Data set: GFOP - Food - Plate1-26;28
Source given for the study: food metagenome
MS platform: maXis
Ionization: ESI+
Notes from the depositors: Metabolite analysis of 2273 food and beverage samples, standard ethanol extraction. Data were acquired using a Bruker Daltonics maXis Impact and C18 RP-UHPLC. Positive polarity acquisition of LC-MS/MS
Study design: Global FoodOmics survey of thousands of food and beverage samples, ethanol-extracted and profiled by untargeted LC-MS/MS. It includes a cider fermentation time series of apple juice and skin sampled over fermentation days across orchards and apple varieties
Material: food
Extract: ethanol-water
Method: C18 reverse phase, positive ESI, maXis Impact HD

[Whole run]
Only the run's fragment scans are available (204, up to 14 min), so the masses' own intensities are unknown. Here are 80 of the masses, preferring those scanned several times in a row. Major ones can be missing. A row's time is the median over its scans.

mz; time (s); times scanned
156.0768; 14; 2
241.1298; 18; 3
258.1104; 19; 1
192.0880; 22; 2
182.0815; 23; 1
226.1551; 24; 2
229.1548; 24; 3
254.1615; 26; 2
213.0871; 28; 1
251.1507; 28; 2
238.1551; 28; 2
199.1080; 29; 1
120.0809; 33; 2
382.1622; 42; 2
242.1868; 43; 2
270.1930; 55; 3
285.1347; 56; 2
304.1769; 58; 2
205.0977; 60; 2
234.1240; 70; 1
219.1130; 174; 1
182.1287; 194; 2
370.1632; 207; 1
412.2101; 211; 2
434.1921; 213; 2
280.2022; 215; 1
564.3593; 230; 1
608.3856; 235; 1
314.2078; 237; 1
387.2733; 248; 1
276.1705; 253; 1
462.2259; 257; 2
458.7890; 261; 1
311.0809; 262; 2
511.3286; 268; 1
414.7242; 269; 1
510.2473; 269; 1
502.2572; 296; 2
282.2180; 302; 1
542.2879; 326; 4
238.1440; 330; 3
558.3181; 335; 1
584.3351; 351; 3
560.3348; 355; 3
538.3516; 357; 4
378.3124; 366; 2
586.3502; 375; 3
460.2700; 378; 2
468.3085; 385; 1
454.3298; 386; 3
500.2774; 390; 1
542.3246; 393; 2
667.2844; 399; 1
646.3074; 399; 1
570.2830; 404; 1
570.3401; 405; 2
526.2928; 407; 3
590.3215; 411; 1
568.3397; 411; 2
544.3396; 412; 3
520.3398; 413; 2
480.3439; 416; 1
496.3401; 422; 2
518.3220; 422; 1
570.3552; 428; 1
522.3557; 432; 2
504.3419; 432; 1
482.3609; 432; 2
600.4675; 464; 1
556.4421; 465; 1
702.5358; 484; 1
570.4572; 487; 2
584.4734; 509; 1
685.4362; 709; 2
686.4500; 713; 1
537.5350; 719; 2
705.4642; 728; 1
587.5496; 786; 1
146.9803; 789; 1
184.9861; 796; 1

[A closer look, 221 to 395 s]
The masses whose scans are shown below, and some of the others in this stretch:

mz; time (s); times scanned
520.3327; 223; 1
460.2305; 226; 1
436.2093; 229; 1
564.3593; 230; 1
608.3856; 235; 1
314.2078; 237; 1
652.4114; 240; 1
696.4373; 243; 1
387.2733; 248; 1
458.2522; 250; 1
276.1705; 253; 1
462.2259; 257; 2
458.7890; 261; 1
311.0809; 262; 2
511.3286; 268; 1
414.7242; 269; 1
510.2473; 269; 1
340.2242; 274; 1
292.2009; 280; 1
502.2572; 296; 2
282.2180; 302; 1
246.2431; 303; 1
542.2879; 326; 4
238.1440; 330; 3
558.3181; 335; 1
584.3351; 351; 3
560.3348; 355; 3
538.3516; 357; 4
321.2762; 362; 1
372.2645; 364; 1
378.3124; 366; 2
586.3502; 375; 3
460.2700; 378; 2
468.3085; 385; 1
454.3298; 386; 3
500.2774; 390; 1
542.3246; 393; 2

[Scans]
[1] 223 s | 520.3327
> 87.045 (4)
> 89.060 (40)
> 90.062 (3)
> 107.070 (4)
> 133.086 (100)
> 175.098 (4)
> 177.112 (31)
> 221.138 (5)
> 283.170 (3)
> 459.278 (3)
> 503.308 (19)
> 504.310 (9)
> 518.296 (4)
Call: Formula C22H46O12, ion [M+NH4]+. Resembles undecaethylene glycol (OCCOCCOCCOCCOCCOCCOCCOCCOCCOCCOCCO) but not peak for peak; possibly an isomer.
Fragment ions: 503.308 C22H47O12+ | 221.138 C10H21O5+ | 177.112 C8H17O4+ | 133.086 C6H13O3+ | 89.060 C4H9O2+ | 87.045 C4H7O2+

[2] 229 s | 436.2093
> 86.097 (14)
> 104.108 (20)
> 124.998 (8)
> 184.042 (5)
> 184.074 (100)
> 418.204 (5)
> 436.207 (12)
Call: Best ion formula, uncertain: C19H35NO8P+. Estimated probability 0.66.
Fragment ions: 436.207 C19H35NO8P+ (precursor) | 184.074 C5H15NO4P+ | 104.108 C5H14NO+ | 86.097 C5H12N+

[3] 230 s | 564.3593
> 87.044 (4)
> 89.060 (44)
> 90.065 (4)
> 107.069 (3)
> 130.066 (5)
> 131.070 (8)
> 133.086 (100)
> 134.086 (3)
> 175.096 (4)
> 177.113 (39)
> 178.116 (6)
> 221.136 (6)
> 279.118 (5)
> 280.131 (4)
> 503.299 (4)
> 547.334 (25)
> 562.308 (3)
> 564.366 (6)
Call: C24H50O13, seen as [M+NH4]+; assigned to dodecaethylene glycol, OCCOCCOCCOCCOCCOCCOCCOCCOCCOCCOCCOCCO. Estimated probability 0.95.
Fragment ions: 564.366 C24H54NO13+ (precursor) | 547.334 C24H51O13+ | 177.113 C8H17O4+ (*CCOCCOCCOCCO) | 175.096 C8H15O4+ | 133.086 C6H13O3+ (*CCOCCOCCO) | 131.070 C6H11O3+ | 89.060 C4H9O2+ (*CCOCCO)
Ranked candidates for C24H50O13 [M+NH4]+: dodecaethylene glycol, OCCOCCOCCOCCOCCOCCOCCOCCOCCOCCOCCOCCO, p=95% | other, p=5%

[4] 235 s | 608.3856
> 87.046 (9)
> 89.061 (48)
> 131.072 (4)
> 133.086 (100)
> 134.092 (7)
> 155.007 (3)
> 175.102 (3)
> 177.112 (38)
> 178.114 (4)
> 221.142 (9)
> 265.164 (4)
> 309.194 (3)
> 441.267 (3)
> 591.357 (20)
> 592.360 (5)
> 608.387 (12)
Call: [M+NH4]+ of C26H54O14, probably HO-PEG13-OH, OCCOCCOCCOCCOCCOCCOCCOCCOCCOCCOCCOCCOCCO. Estimated probability 0.85. Class: Organooxygen compounds.
Fragment ions: 608.387 C26H58NO14+ (precursor) | 591.357 C26H55O14+ | 265.164 C12H25O6+ (*CCOCCOCCOCCOCCOCCO) | 177.112 C8H17O4+ (*CCOCCOCCOCCO) | 133.086 C6H13O3+ (*CCOCCOCCO) | 89.061 C4H9O2+ (*CCOCCO)
Ranked candidates for C26H54O14 [M+NH4]+: HO-PEG13-OH, OCCOCCOCCOCCOCCOCCOCCOCCOCCOCCOCCOCCOCCO, p=85% | other, p=15%

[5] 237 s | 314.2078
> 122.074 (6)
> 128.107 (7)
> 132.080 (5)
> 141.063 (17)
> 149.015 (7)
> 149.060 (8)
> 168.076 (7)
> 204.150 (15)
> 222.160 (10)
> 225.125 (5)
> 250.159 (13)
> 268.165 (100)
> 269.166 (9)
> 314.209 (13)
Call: Best ion formula, uncertain: C15H28N3O4+. Another ion of the same compound would help confirm this. Estimated probability 0.56.
Fragment ions: 314.209 C15H28N3O4+ (precursor) | 268.165 C13H22N3O3+ | 222.160 C12H20N3O+ | 204.150 C12H18N3+ | 168.076 C7H10N3O2+ | 149.060 C9H9O2+ | 128.107 C7H14NO+

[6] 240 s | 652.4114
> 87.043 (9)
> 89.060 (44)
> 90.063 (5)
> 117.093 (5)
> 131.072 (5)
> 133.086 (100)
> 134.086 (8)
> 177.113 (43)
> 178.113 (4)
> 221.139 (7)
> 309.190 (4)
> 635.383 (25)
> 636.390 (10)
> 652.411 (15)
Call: [M+NH4]+ of C28H58O15, probably HO-PEG14-OH, OCCOCCOCCOCCOCCOCCOCCOCCOCCOCCOCCOCCOCCOCCO. Estimated probability 0.86.
Fragment ions: 652.411 C28H62NO15+ (precursor) | 309.190 C14H29O7+ (*CCOCCOCCOCCOCCOCCOCCO) | 221.139 C10H21O5+ (*CCOCCOCCOCCOCCO) | 133.086 C6H13O3+ (*CCOCCOCCO) | 89.060 C4H9O2+ (*CCOCCO) | 87.043 C4H7O2+
Ranked candidates for C28H58O15 [M+NH4]+: HO-PEG14-OH, OCCOCCOCCOCCOCCOCCOCCOCCOCCOCCOCCOCCOCCOCCO, p=86% | other, p=14%

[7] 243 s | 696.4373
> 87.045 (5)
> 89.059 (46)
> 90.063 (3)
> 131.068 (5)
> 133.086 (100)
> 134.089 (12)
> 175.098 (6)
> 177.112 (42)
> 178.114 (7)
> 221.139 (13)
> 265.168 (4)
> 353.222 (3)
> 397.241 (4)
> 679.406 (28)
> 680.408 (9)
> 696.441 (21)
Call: [M+NH4]+ of C30H62O16, probably HO-PEG15-OH, OCCOCCOCCOCCOCCOCCOCCOCCOCCOCCOCCOCCOCCOCCOCCO. Estimated probability 0.76.
Fragment ions: 696.441 C30H66NO16+ (precursor) | 221.139 C10H21O5+ (*CCOCCOCCOCCOCCO) | 177.112 C8H17O4+ (*CCOCCOCCOCCO) | 175.098 C8H15O4+ | 133.086 C6H13O3+ (*CCOCCOCCO) | 89.059 C4H9O2+ (*CCOCCO)
Ranked candidates for C30H62O16 [M+NH4]+: HO-PEG15-OH, OCCOCCOCCOCCOCCOCCOCCOCCOCCOCCOCCOCCOCCOCCOCCO, p=76% | other, p=24%

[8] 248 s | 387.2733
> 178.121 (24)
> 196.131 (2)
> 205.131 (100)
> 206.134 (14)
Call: The ion is C20H36N4NaO2+. Estimated probability 0.98.
Fragment ions: 205.131 C10H18N2NaO+ | 178.121 C9H17NNaO+

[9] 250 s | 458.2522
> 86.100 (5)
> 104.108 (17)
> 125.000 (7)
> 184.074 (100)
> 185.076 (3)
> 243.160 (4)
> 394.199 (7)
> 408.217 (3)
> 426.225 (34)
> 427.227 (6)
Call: Best ion formula, uncertain: C19H41NO9P+. Estimated probability 0.51.
Fragment ions: 426.225 C18H37NO8P+ | 394.199 C17H33NO7P+ | 243.160 C13H23O4+ | 184.074 C5H15NO4P+ | 125.000 C2H6O4P+ | 104.108 C5H14NO+

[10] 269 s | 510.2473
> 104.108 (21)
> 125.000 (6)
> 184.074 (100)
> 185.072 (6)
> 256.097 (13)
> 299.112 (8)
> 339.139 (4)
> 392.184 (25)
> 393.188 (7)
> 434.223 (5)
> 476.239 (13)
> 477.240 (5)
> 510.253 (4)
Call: Best ion formula, uncertain: C22H41NO10P+. Estimated probability 0.56.
Fragment ions: 510.253 C22H41NO10P+ (precursor) | 392.184 C17H31NO7P+ | 256.097 C15H14NO3+ | 184.074 C5H15NO4P+ | 125.000 C2H6O4P+ | 104.108 C5H14NO+

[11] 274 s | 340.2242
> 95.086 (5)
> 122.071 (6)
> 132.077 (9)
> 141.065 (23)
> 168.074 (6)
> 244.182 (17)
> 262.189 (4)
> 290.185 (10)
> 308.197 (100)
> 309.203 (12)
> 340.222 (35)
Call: Mass differences fit CH4O to 308.197. Low-mass fragments fit 122.071 C6H8N3+.

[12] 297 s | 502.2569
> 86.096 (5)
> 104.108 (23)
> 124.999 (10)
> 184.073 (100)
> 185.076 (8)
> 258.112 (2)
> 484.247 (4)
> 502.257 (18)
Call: C24H41NO8P+; most likely C24H40NO8P as [M+H]+. No structure assigned. Estimated probability 0.72.
Fragment ions: 502.257 C24H41NO8P+ (precursor) | 484.247 C24H39NO7P+ | 184.073 C5H15NO4P+ | 124.999 C2H6O4P+ | 104.108 C5H14NO+ | 86.096 C5H12N+

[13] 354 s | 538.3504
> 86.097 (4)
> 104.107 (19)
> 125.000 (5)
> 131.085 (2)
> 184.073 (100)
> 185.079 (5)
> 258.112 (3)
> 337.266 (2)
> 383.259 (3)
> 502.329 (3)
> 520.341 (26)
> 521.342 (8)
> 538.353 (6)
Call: C26H53NO8P+; most likely C26H52NO8P as [M+H]+. No structure assigned. Estimated probability 0.96. Class: Glycerophospholipids.
Fragment ions: 538.353 C26H53NO8P+ (precursor) | 520.341 C26H51NO7P+ | 184.073 C5H15NO4P+ | 125.000 C2H6O4P+ | 104.107 C5H14NO+

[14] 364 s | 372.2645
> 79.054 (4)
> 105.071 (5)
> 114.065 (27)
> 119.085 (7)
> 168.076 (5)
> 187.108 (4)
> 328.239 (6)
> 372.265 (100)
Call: Low-mass fragments fit 119.085 C9H11+, 79.054 C6H7+.

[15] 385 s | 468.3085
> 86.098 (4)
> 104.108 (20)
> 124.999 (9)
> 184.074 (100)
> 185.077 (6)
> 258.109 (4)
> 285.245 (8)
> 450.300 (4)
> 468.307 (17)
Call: lysophosphatidylcholine; LPC 14:0; C22H46NO7P; [M+H]+.
Fragment ions: 468.307 C22H47NO7P+ (precursor) | 450.300 C22H45NO6P+ | 184.074 C5H15NO4P+ | 124.999 C2H6O4P+ | 104.108 C5H14NO+

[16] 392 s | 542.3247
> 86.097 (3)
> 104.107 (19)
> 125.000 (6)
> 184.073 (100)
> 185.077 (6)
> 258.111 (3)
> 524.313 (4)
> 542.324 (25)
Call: lysophosphatidylcholine; LPC 20:5; C28H48NO7P; [M+H]+.
Fragment ions: 542.324 C28H49NO7P+ (precursor) | 524.313 C28H47NO6P+ | 184.073 C5H15NO4P+ | 125.000 C2H6O4P+ | 104.107 C5H14NO+

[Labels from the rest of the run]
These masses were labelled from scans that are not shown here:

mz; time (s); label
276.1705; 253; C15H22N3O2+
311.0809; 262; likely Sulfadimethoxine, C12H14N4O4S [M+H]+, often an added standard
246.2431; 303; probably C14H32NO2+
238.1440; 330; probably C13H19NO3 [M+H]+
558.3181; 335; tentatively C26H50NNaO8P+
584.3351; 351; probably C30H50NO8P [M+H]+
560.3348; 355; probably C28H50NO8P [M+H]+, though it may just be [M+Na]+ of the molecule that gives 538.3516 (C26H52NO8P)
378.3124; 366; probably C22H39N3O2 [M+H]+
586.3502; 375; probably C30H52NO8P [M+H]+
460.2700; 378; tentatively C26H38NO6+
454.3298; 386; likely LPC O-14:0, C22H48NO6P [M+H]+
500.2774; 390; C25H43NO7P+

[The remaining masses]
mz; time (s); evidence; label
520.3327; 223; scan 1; tentatively undecaethylene glycol or an isomer, C22H46O12 [M+NH4]+, usually a lab contaminant
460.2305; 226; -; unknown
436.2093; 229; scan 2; tentatively C19H35NO8P+
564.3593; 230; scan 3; dodecaethylene glycol, C24H50O13 [M+NH4]+, usually a lab contaminant
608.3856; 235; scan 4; likely HO-PEG13-OH, C26H54O14 [M+NH4]+, usually a lab contaminant
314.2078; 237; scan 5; tentatively C15H28N3O4+
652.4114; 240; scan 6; likely HO-PEG14-OH, C28H58O15 [M+NH4]+, usually a lab contaminant
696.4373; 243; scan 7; likely HO-PEG15-OH, C30H62O16 [M+NH4]+, usually a lab contaminant
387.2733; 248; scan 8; C20H36N4NaO2+
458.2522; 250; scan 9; tentatively C19H41NO9P+
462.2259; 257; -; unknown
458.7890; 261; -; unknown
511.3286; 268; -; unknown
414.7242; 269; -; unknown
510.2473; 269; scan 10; tentatively C22H41NO10P+
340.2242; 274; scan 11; unknown
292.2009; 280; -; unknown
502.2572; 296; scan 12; probably C24H40NO8P [M+H]+
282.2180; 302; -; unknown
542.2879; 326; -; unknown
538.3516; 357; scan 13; probably C26H52NO8P [M+H]+
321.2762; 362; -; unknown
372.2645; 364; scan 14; unknown
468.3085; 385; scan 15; LPC 14:0, C22H46NO7P [M+H]+
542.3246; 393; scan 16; LPC 20:5, C28H48NO7P [M+H]+